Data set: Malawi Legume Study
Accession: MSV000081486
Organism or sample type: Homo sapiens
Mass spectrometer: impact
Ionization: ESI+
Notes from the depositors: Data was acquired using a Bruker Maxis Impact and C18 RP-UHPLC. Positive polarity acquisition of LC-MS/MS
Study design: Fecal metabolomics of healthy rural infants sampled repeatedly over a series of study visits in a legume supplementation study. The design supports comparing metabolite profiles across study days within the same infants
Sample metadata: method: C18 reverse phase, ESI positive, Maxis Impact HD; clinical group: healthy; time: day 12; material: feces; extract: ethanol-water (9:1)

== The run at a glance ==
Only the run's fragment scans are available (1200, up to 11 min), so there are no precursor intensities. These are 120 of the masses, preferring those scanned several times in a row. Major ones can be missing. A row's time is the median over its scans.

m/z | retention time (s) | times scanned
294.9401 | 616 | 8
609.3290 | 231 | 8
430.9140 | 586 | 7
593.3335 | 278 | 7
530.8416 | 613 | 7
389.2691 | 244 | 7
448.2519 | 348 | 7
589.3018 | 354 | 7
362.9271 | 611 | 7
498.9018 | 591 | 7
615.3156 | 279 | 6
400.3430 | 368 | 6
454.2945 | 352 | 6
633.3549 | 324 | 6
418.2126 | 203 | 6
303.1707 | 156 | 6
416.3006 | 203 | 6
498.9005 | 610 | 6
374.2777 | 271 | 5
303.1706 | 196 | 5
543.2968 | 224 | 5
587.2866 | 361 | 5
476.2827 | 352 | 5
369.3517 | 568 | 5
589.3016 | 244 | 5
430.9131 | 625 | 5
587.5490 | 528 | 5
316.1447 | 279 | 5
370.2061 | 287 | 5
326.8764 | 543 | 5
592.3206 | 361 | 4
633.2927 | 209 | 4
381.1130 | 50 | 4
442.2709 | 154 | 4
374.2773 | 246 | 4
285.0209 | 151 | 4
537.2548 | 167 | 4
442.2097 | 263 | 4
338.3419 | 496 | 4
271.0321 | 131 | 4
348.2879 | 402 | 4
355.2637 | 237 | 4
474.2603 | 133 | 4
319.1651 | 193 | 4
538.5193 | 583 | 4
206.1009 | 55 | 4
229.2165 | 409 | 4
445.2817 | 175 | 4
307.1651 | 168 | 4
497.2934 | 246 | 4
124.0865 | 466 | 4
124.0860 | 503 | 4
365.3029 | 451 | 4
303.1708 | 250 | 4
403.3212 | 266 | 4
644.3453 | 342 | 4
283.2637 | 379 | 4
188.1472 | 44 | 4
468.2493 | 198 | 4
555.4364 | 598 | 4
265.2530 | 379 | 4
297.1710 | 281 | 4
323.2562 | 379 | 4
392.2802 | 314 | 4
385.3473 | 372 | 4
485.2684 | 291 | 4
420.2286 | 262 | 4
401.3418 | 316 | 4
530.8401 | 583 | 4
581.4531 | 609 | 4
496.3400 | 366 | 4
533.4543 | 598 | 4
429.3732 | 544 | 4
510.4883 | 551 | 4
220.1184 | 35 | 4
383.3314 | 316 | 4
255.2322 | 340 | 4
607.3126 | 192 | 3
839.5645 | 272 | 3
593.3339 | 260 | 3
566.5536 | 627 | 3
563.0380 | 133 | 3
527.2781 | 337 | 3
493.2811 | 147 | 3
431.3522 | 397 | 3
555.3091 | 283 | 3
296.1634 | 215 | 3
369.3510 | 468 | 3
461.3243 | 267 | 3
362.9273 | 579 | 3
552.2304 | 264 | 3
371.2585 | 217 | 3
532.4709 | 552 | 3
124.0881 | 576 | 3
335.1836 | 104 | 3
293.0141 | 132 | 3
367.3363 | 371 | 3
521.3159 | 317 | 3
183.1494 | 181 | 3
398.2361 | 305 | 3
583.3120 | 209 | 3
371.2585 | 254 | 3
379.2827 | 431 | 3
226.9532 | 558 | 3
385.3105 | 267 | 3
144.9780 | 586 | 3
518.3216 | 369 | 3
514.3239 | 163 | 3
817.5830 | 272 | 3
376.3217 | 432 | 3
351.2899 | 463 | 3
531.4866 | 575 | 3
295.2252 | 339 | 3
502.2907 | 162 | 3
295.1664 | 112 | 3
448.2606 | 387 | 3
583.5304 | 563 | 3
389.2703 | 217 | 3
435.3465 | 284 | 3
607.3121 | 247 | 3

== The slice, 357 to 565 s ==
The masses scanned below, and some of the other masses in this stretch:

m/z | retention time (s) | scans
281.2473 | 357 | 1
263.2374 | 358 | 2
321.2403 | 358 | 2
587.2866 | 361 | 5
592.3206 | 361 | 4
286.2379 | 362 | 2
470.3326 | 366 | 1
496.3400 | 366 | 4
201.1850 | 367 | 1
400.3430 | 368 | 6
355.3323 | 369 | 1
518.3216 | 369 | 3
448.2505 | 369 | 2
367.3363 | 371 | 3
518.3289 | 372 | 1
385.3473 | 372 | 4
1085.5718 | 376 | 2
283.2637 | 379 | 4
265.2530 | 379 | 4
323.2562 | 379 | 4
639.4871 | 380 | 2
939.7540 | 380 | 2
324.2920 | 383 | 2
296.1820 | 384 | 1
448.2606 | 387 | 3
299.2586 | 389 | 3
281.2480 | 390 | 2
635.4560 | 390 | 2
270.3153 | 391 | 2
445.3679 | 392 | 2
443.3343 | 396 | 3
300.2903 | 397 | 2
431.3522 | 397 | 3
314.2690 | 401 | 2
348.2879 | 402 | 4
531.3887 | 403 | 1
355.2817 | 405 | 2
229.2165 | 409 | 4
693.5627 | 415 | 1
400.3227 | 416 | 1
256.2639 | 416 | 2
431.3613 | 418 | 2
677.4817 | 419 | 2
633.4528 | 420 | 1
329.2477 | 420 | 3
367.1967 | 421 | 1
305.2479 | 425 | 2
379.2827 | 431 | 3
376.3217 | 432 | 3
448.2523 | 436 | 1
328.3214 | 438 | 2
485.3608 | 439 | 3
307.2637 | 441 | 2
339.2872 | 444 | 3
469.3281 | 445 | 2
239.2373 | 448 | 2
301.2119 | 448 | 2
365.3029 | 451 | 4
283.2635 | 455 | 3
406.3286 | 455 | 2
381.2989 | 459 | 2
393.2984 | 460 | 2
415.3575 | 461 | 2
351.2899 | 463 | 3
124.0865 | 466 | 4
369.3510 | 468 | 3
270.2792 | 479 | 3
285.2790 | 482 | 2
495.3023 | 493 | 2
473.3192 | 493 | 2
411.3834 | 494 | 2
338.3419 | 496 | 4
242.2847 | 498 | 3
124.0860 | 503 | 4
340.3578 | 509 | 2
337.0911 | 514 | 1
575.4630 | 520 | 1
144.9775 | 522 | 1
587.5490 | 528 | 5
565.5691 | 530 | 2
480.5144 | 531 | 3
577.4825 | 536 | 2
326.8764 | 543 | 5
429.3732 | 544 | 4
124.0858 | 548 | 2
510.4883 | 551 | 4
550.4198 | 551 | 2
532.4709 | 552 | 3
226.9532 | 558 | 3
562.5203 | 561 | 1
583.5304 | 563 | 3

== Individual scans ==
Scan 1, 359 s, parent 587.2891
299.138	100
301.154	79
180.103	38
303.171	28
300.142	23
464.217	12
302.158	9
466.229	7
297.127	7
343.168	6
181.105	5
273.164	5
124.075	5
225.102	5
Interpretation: C33H39N4O6+; most likely C33H38N4O6 as [M+H]+. No structure assigned.
Structure candidates for C33H38N4O6 [M+H]+, most likely first:
  C=CC1=C(C)C(=Cc2[nH]c(Cc3[nH]c(CC4NC(=O)C(C)=C4C=C)c(C)c3CCC(=O)O)c(CCC(=O)O)c2C)NC1=O (0.44)
  not listed (0.56)
Assigned peaks:
  124.075 = C7H10NO+
  180.103 = C10H14NO2+
  225.102 = C14H13N2O+
  273.164 = C21H21+
  297.127 = C22H17O+
  299.138 = C17H19N2O3+
  301.154 = C17H21N2O3+
  303.171 = C17H23N2O3+
  343.168 = C24H23O2+
  464.217 = C26H30N3O5+

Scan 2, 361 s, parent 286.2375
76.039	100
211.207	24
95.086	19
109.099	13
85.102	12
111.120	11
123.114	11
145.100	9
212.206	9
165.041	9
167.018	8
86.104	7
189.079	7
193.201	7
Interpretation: [M+H]+ of C16H31NO3; a weak lead is Gly-C14:0, CCCCCCCCCCCCCC(=O)NCC(=O)O or something close to it.
Assigned peaks:
  76.039 = C2H6NO2+
  85.102 = C6H13+
  95.086 = C7H11+
  145.100 = C11H13+
  211.207 = C14H27O+ loss of C2H5NO2

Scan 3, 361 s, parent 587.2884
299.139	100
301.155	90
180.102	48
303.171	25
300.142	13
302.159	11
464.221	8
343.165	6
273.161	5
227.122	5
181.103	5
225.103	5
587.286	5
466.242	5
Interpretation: C33H39N4O6+; most likely C33H38N4O6 as [M+H]+. No structure assigned. Likely class: Tetrapyrroles and derivatives.
Structure candidates for C33H38N4O6 [M+H]+, most likely first:
  C=CC1=C(C)C(=Cc2[nH]c(Cc3[nH]c(CC4NC(=O)C(C)=C4C=C)c(C)c3CCC(=O)O)c(CCC(=O)O)c2C)NC1=O (0.44)
  not listed (0.56)
Assigned peaks:
  180.102 = C10H14NO2+
  225.103 = C14H13N2O+
  273.161 = C16H21N2O2+
  299.139 = C17H19N2O3+
  301.155 = C17H21N2O3+
  303.171 = C17H23N2O3+
  343.165 = C19H23N2O4+
  587.286 = C33H39N4O6+ (precursor)

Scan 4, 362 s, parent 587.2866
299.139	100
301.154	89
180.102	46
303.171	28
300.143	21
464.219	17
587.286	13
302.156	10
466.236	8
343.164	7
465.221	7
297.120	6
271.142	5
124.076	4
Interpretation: C33H39N4O6+; most likely C33H38N4O6 as [M+H]+. No structure assigned. Likely class: Tetrapyrroles and derivatives.
Structure candidates for C33H38N4O6 [M+H]+, most likely first:
  C=CC1=C(C)C(=Cc2[nH]c(Cc3[nH]c(CC4NC(=O)C(C)=C4C=C)c(C)c3CCC(=O)O)c(CCC(=O)O)c2C)NC1=O (0.44)
  not listed (0.56)
Assigned peaks:
  124.076 = C7H10NO+
  180.102 = C10H14NO2+
  297.120 = C12H17N4O5+
  299.139 = C17H19N2O3+
  301.154 = C17H21N2O3+
  303.171 = C17H23N2O3+
  343.164 = C19H23N2O4+
  587.286 = C33H39N4O6+ (precursor)

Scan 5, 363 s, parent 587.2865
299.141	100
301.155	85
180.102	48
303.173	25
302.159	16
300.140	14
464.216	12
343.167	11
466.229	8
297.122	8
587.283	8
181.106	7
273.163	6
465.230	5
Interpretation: C33H39N4O6+; most likely C33H38N4O6 as [M+H]+. No structure assigned.
Structure candidates for C33H38N4O6 [M+H]+, most likely first:
  C=CC1=C(C)C(=Cc2[nH]c(Cc3[nH]c(CC4NC(=O)C(C)=C4C=C)c(C)c3CCC(=O)O)c(CCC(=O)O)c2C)NC1=O (0.44)
  not listed (0.56)
Assigned peaks:
  180.102 = C10H14NO2+
  273.163 = C21H21+
  297.122 = C17H17N2O3+
  299.141 = C17H19N2O3+
  300.140 = C21H18NO+
  301.155 = C17H21N2O3+
  464.216 = C26H30N3O5+
  587.283 = C33H39N4O6+ (precursor)

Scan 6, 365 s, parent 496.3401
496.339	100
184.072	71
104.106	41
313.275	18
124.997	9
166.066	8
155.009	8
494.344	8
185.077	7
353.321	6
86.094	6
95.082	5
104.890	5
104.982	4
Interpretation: Composition C24H51NO7P+; not identified further. Likely class: Glycerophospholipids.
Assigned peaks:
  104.106 = C5H14NO+
  166.066 = C12H8N+
  184.072 = C5H15NO4P+
  313.275 = C19H37O3+
  496.339 = C24H51NO7P+ (precursor)

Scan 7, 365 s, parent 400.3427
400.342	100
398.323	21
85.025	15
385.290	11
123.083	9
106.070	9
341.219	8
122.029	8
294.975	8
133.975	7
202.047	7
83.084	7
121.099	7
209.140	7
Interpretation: Best ion formula, uncertain: C23H46NO4+.

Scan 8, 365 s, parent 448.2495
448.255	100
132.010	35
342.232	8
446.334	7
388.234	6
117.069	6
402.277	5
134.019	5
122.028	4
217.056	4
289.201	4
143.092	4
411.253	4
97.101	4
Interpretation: Low-mass fragments fit 143.092 C5H11N4O+, 97.101 C7H13+. No confident formula. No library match.

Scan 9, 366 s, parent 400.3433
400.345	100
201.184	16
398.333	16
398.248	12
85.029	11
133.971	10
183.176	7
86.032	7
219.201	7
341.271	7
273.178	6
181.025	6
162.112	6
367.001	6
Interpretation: Best ion formula, uncertain: C23H46NO4+.

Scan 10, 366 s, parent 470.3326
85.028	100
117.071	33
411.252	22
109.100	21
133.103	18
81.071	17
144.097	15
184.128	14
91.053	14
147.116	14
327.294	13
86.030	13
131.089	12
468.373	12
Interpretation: Low-mass fragments fit 117.071 C9H9+, 85.028 C4H5O2+. No confident formula. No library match.

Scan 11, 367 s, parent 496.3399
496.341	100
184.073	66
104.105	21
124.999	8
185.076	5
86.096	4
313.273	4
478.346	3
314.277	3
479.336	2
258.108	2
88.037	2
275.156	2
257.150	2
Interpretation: Composition C24H51NO7P+; not identified further.
Assigned peaks:
  86.096 = C5H12N+
  124.999 = C2H6O4P+
  184.073 = C5H15NO4P+
  313.273 = C19H37O3+
  496.341 = C24H51NO7P+ (precursor)

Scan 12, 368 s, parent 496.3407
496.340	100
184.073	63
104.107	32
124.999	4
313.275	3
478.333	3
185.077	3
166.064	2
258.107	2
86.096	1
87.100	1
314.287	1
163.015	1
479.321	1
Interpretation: [M+H]+ of LPC 16:0, C24H50NO7P (rule-based lipid annotation). Branching and the place of the chain on the backbone are not determined.
Assigned peaks:
  104.107 = C5H14NO+
  124.999 = C2H6O4P+
  184.073 = C5H15NO4P+
  313.275 = C19H37O3+
  478.333 = C24H49NO6P+ loss of H2O
  496.340 = C24H51NO7P+ (precursor)

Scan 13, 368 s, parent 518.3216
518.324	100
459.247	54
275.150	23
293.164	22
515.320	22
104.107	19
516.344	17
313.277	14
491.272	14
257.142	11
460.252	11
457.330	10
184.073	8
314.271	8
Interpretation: Comes out with scan 12, and together they fit one molecule, C24H50NO7P, as [M+H]+ there and [M+Na]+ here. A weak lead: LPC 16:0, C24H50NO7P, [M+Na]+.
Assigned peaks:
  104.107 = C5H14NO+
  314.271 = C18H36NO3+
  459.247 = C21H41NaO7P+ loss of C3H9N
  518.324 = C24H50NNaO7P+ (precursor)

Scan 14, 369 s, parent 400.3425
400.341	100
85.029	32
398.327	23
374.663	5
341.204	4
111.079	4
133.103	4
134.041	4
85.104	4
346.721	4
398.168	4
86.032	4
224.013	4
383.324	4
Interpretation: Composition C23H46NO4+; not identified further.

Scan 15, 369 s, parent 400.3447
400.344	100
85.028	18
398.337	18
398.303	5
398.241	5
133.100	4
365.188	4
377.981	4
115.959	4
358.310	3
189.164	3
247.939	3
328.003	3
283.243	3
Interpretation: Composition C23H46NO4+; not identified further. This scan alone may not settle the call.

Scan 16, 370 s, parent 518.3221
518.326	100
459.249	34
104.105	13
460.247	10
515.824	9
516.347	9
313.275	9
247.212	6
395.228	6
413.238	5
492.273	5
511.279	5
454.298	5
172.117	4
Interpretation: Elutes with scan 12, and the two masses fit one molecule, C24H50NO7P, as [M+H]+ there and [M+Na]+ here. Probably LPC 16:0, C24H50NO7P, as [M+Na]+.

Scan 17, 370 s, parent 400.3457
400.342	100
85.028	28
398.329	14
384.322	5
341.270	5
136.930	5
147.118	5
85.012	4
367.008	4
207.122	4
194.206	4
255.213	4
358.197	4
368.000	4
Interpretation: Composition C23H46NO4+; not identified further. This scan alone may not settle the call.

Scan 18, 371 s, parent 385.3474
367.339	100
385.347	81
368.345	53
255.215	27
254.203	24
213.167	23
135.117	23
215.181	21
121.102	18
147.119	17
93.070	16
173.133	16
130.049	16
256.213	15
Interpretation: Composition C27H45O+; not identified further. Likely class: Steroids and steroid derivatives.
Assigned peaks:
  93.070 = C7H9+
  121.102 = C9H13+
  135.117 = C10H15+
  173.133 = C13H17+
  215.181 = C16H23+
  367.339 = C27H43+ loss of H2O
  385.347 = C27H45O+ (precursor)

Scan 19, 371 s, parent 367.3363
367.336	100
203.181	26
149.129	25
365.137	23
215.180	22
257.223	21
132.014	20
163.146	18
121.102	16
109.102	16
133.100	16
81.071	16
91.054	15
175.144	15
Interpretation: Best ion formula, uncertain: C27H43+. Much of the strong signal is not assigned to this ion.

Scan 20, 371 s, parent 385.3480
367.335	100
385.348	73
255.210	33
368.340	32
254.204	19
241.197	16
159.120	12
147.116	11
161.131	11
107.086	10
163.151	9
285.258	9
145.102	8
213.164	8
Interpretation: Composition C27H45O+; not identified further.
Structure candidates, most likely first:
  CC(C)CCCC(C)C1CCC2=C3CCC4CC(O)CCC4(C)C3CC(O)C21C as [M+H-H2O]+ (0.07)
  CC(C)CCCC(C)C1CCC2=C3CCC4CC(O)CCC4(C)C3(O)CCC21C as [M+H-H2O]+ (0.06)
  CC(C)CCCC(C)C1CC(O)C2C3=C(CCC12C)C1(C)CCC(O)CC1CC3 as [M+H-H2O]+ (0.05)
  Vitamin D3, C=C1CCC(O)CC1=CC=C1CCCC2(C)C1CCC2C(C)CCCC(C)C as [M+H]+ (0.03)
  not listed (0.79)
Assigned peaks:
  107.086 = C8H11+
  145.102 = C11H13+
  147.116 = C11H15+
  213.164 = C16H21+
  241.197 = C18H25+
  255.210 = C19H27+
  285.258 = C21H33+
  367.335 = C27H43+ loss of H2O
  385.348 = C27H45O+ (precursor)

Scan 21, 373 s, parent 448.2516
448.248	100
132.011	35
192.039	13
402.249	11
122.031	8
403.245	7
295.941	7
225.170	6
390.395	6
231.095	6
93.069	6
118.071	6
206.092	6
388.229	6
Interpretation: Losses from the precursor: C2H4O2 to 388.229. No confident formula. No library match.

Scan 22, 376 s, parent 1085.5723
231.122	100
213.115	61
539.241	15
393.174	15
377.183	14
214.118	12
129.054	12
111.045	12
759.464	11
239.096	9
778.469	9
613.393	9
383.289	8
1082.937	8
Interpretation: C51H89O24+; most likely C51H88O24 as [M+H]+. No structure assigned. This scan alone may not settle the call.
Assigned peaks:
  111.045 = C6H7O2+
  129.054 = C6H9O3+
  231.122 = C11H19O5+
  377.183 = C17H29O9+
  393.174 = C17H29O10+
  613.393 = C33H57O10+

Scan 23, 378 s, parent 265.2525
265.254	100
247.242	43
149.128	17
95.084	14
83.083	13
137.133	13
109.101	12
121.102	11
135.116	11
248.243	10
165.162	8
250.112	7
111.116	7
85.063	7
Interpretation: Composition C18H33O+; not identified further.

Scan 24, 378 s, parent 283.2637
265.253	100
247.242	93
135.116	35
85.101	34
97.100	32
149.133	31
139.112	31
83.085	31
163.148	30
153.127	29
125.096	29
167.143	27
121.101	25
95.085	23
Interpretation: Composition C18H35O2+; not identified further.
Assigned peaks:
  83.085 = C6H11+
  85.101 = C6H13+
  95.085 = C7H11+
  97.100 = C7H13+
  121.101 = C9H13+
  125.096 = C8H13O+
  135.116 = C10H15+
  139.112 = C9H15O+
  149.133 = C11H17+
  153.127 = C10H17O+
  167.143 = C11H19O+
  247.242 = C18H31+ loss of 2 H2O
  265.253 = C18H33O+ loss of H2O

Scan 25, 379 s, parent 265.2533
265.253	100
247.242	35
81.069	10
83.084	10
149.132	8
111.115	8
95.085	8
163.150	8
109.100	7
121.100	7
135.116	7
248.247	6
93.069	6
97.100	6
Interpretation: Composition C18H33O+; not identified further.
Assigned peaks:
  81.069 = C6H9+
  93.069 = C7H9+
  95.085 = C7H11+
  135.116 = C10H15+
  149.132 = C11H17+
  163.150 = C12H19+
  247.242 = C18H31+ loss of H2O
  265.253 = C18H33O+ (precursor)

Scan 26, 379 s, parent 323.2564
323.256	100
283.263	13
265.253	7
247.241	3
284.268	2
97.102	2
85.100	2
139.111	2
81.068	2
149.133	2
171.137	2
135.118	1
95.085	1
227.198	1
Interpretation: Best ion formula, uncertain: C18H36NaO3+.
Assigned peaks:
  85.100 = C6H13+
  95.085 = C7H11+
  97.102 = C7H13+
  135.118 = C10H15+
  139.111 = C9H15O+
  149.133 = C11H17+
  171.137 = C10H19O2+
  265.253 = C18H33O+
  283.263 = C18H35O2+ loss of HNaO
  323.256 = C18H36NaO3+ (precursor)

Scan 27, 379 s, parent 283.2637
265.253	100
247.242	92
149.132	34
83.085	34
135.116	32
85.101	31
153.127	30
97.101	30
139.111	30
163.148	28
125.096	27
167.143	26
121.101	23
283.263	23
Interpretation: Composition C18H35O2+; not identified further.
Assigned peaks:
  83.085 = C6H11+
  85.101 = C6H13+
  97.101 = C7H13+
  121.101 = C9H13+
  125.096 = C8H13O+
  135.116 = C10H15+
  139.111 = C9H15O+
  149.132 = C11H17+
  153.127 = C10H17O+
  167.143 = C11H19O+
  247.242 = C18H31+ loss of 2 H2O
  265.253 = C18H33O+ loss of H2O
  283.263 = C18H35O2+ (precursor)

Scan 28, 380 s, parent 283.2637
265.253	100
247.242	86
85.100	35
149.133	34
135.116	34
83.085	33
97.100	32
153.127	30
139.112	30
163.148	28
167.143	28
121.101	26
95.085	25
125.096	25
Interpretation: Composition C18H35O2+; not identified further.
Assigned peaks:
  83.085 = C6H11+
  85.100 = C6H13+
  95.085 = C7H11+
  97.100 = C7H13+
  121.101 = C9H13+
  125.096 = C8H13O+
  135.116 = C10H15+
  139.112 = C9H15O+
  149.133 = C11H17+
  153.127 = C10H17O+
  167.143 = C11H19O+
  247.242 = C18H31+ loss of 2 H2O
  265.253 = C18H33O+ loss of H2O

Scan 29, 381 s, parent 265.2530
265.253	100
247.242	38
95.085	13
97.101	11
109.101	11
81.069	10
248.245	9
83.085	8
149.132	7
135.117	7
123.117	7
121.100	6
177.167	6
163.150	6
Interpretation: Composition C18H33O+; not identified further.
Assigned peaks:
  81.069 = C6H9+
  83.085 = C6H11+
  95.085 = C7H11+
  97.101 = C7H13+
  109.101 = C8H13+
  121.100 = C9H13+
  123.117 = C9H15+
  135.117 = C10H15+
  149.132 = C11H17+
  247.242 = C18H31+ loss of H2O
  265.253 = C18H33O+ (precursor)

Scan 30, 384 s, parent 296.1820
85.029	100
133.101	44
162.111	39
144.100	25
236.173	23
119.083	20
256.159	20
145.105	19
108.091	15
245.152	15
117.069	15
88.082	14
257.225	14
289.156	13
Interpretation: Low-mass fragments fit 85.029 C4H5O2+. No confident formula. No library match.

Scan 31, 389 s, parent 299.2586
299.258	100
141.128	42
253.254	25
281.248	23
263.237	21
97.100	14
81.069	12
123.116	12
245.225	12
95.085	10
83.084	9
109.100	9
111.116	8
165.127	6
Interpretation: Composition C18H35O3+; not identified further.
Assigned peaks:
  81.069 = C6H9+
  95.085 = C7H11+
  97.100 = C7H13+
  109.100 = C8H13+
  111.116 = C8H15+
  123.116 = C9H15+
  141.128 = C9H17O+
  245.225 = C18H29+ loss of 3 H2O
  253.254 = C17H33O+ loss of CH2O2
  263.237 = C18H31O+ loss of 2 H2O
  281.248 = C18H33O2+ loss of H2O
  299.258 = C18H35O3+ (precursor)

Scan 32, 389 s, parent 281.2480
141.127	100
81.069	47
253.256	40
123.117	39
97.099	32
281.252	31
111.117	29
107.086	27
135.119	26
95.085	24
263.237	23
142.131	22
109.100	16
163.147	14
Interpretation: Composition C18H33O2+; not identified further.
Assigned peaks:
  81.069 = C6H9+
  95.085 = C7H11+
  107.086 = C8H11+
  109.100 = C8H13+
  111.117 = C8H15+
  123.117 = C9H15+
  141.127 = C9H17O+
  163.147 = C12H19+
  263.237 = C18H31O+ loss of H2O

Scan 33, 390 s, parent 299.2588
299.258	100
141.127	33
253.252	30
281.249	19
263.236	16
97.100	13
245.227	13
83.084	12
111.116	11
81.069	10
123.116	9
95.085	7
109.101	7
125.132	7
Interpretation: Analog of FA 18:2; mass difference +18.0106, +H2O. Ion formula C18H35O3+. The link is tentative.
Assigned peaks:
  81.069 = C6H9+
  95.085 = C7H11+
  97.100 = C7H13+
  109.101 = C8H13+
  111.116 = C8H15+
  123.116 = C9H15+
  125.132 = C9H17+
  141.127 = C9H17O+
  245.227 = C18H29+ loss of 3 H2O
  263.236 = C18H31O+ loss of 2 H2O
  281.249 = C18H33O2+ loss of H2O
  299.258 = C18H35O3+ (precursor)

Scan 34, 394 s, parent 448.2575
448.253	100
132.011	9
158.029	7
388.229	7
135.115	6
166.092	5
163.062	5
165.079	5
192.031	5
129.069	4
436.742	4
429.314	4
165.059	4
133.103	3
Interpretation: No confident formula. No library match.

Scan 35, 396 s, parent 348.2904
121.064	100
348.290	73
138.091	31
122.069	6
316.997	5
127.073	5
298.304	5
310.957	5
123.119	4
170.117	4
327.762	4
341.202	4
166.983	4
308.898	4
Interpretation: Composition C22H38NO2+; not identified further. Likely class: Phenols.
Assigned peaks:
  121.064 = C8H9O+
  138.091 = C8H12NO+
  170.117 = C9H16NO2+
  348.290 = C22H38NO2+ (precursor)

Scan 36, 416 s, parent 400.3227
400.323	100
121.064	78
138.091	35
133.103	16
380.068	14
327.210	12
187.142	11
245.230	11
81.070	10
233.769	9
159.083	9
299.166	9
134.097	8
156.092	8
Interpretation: Composition C26H42NO2+; not identified further.
Assigned peaks:
  81.070 = C6H9+
  121.064 = C8H9O+
  134.097 = C9H12N+
  138.091 = C8H12NO+
  400.323 = C26H42NO2+ (precursor)

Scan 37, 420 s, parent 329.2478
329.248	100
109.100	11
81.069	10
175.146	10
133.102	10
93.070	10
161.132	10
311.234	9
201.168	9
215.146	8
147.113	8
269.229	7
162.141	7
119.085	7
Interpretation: Composition C22H33O2+; not identified further.
Assigned peaks:
  81.069 = C6H9+
  93.070 = C7H9+
  109.100 = C8H13+
  119.085 = C9H11+
  133.102 = C10H13+
  161.132 = C12H17+
  269.229 = C20H29+ loss of C2H4O2
  329.248 = C22H33O2+ (precursor)

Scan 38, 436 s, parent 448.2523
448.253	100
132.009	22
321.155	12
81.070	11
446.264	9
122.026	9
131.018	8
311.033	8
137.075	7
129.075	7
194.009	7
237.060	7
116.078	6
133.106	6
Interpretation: Low-mass fragments fit 81.070 C6H9+. No confident formula. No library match.

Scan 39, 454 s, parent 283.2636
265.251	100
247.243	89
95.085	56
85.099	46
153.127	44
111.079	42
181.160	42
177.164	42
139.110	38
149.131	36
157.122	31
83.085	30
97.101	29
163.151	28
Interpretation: Composition C18H35O2+; not identified further.
Assigned peaks:
  83.085 = C6H11+
  95.085 = C7H11+
  97.101 = C7H13+
  149.131 = C11H17+
  153.127 = C10H17O+
  157.122 = C9H17O2+
  181.160 = C12H21O+
  247.243 = C18H31+ loss of 2 H2O
  265.251 = C18H33O+ loss of H2O

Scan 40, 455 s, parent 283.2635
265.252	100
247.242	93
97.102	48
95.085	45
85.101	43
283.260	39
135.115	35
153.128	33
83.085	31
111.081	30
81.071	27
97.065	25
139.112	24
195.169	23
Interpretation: Composition C18H35O2+; not identified further.
Assigned peaks:
  81.071 = C6H9+
  83.085 = C6H11+
  85.101 = C6H13+
  95.085 = C7H11+
  97.065 = C6H9O+
  97.102 = C7H13+
  111.081 = C7H11O+
  139.112 = C9H15O+
  153.128 = C10H17O+
  247.242 = C18H31+ loss of 2 H2O
  265.252 = C18H33O+ loss of H2O

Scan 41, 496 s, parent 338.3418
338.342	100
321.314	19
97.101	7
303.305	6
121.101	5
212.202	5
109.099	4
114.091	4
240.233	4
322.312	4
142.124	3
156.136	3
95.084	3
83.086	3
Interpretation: C22H44NO+; most likely C22H43NO as [M+H]+. No structure assigned.
Assigned peaks:
  83.086 = C6H11+
  97.101 = C7H13+
  114.091 = C6H12NO+
  121.101 = C9H13+
  142.124 = C8H16NO+
  212.202 = C13H26NO+
  240.233 = C15H30NO+ loss of C7H14
  303.305 = C22H39+ loss of H2O + NH3
  321.314 = C22H41O+ loss of NH3
  322.312 = C21H40NO+ loss of CH4
  338.342 = C22H44NO+ (precursor)

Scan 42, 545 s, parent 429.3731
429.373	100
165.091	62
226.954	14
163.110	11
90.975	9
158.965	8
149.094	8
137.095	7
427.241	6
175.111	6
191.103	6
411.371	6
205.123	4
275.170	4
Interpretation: Composition C29H49O2+; not identified further.
Assigned peaks:
  137.095 = C9H13O+
  165.091 = C10H13O2+
  175.111 = C12H15O+
  205.123 = C13H17O2+
  429.373 = C29H49O2+ (precursor)

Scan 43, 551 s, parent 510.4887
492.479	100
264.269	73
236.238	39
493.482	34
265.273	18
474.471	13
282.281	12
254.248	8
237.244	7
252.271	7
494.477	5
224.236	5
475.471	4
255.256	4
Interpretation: Lipid: Cer 32:1;O2 (C32H63NO3, [M+H]+).
Assigned peaks:
  224.236 = C15H30N+
  236.238 = C16H30N+
  254.248 = C16H32NO+
  264.269 = C18H34N+
  282.281 = C18H36NO+
  474.471 = C32H60NO+ loss of 2 H2O
  492.479 = C32H62NO2+ loss of H2O

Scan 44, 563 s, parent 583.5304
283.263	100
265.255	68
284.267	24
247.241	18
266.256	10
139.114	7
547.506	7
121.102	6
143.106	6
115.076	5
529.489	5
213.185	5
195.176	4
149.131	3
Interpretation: C36H71O5+; most likely C36H70O5 as [M+H]+. No structure assigned.
Structure candidates for C36H70O5 [M+H]+, most likely first:
  12-(12-hydroxyoctadecanoyloxy)octadecanoic acid, CCCCCCC(O)CCCCCCCCCCC(=O)OC(CCCCCC)CCCCCCCCCCC(=O)O (0.13)
  12-(7-hydroxyoctadecanoyloxy)octadecanoic acid, CCCCCCCCCCCC(O)CCCCCC(=O)OC(CCCCCC)CCCCCCCCCCC(=O)O (0.06)
  not listed (0.81)
Assigned peaks:
  115.076 = C6H11O2+
  121.102 = C9H13+
  143.106 = C8H15O2+
  213.185 = C13H25O2+
  247.241 = C18H31+
  283.263 = C18H35O2+
  547.506 = C36H67O3+ loss of 2 H2O

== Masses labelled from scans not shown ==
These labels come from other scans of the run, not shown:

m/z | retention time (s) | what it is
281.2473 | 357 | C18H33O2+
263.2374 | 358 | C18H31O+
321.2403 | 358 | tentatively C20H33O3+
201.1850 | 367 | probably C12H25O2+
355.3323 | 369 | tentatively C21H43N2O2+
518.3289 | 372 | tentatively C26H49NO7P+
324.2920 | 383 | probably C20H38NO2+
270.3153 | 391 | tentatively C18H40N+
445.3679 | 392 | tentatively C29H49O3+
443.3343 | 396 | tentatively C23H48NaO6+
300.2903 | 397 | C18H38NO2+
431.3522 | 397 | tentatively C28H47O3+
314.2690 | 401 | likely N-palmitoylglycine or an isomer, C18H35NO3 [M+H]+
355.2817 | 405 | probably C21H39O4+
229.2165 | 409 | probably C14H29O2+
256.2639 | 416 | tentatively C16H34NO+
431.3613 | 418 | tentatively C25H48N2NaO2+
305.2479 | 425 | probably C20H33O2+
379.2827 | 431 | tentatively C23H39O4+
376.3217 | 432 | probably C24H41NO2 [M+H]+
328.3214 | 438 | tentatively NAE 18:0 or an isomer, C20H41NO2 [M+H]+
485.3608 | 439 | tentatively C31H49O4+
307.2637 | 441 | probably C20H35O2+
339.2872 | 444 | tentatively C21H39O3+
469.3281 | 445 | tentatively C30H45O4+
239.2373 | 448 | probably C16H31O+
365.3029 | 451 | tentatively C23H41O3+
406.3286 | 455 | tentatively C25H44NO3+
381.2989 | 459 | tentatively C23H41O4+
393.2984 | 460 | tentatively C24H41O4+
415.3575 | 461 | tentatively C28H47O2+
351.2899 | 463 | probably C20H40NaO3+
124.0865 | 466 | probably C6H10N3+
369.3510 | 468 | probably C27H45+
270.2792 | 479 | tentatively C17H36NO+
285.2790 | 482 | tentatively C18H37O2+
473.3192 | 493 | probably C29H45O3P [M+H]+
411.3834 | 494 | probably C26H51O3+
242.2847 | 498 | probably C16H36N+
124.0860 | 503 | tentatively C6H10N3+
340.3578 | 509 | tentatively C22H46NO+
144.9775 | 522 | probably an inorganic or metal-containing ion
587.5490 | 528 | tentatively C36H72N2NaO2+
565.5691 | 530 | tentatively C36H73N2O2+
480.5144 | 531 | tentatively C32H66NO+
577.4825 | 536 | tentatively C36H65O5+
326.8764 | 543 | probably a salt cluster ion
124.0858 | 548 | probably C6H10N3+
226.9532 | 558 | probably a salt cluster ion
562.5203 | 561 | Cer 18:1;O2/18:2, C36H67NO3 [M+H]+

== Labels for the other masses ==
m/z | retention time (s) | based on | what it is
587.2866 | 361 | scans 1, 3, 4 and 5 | probably C33H38N4O6 [M+H]+
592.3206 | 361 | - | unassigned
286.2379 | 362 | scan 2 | tentatively Gly-C14:0 or an isomer, C16H31NO3 [M+H]+
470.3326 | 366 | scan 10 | unassigned
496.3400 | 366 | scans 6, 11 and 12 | LPC 16:0, C24H50NO7P [M+H]+
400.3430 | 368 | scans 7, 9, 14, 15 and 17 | tentatively C23H46NO4+
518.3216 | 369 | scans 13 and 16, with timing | probably [M+Na]+ of the molecule that gives 496.3400 (LPC 16:0)
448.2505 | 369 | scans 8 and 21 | unassigned
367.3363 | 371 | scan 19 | tentatively C27H43+ (the spectrum may be mixed)
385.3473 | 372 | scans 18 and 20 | C27H45O+
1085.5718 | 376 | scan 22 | probably C51H88O24 [M+H]+
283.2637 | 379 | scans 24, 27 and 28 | C18H35O2+
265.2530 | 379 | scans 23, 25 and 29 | probably C18H33O+
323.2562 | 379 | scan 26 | tentatively C18H36NaO3+
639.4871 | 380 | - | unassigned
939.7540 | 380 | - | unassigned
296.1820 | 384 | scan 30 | unassigned
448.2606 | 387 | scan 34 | unassigned
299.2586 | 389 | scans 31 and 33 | C18H35O3+
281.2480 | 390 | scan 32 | C18H33O2+
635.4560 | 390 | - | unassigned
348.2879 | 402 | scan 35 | C22H38NO2+
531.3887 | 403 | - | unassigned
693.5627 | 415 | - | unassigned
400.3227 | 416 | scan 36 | C26H42NO2+
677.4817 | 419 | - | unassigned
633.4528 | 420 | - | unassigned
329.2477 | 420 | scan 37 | C22H33O2+
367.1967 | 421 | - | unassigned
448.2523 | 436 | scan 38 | unassigned
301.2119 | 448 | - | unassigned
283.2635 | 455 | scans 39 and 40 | C18H35O2+
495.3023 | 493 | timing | probably [M+Na]+ of the molecule that gives 473.3192 (C29H45O3P)
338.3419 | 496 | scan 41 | probably C22H43NO [M+H]+
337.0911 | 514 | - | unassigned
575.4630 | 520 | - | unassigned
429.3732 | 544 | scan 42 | C29H49O2+
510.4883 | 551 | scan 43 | Cer 32:1;O2, C32H63NO3 [M+H]+
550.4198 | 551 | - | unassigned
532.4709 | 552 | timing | probably [M+Na]+ of the molecule that gives 510.4883 (Cer 32:1;O2)
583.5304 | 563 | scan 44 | probably C36H70O5 [M+H]+

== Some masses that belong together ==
- At 366 s, 2 masses probably come from one molecule, LPC 16:0 (C24H50NO7P): 496.3400 [M+H]+ and 518.3216 [M+Na]+.
- At 493 s, 2 masses probably come from one molecule, C29H45O3P: 473.3192 [M+H]+ and 495.3023 [M+Na]+.
- At 551 s, 2 masses probably come from one molecule, Cer 32:1;O2 (C32H63NO3): 510.4883 [M+H]+ and 532.4709 [M+Na]+.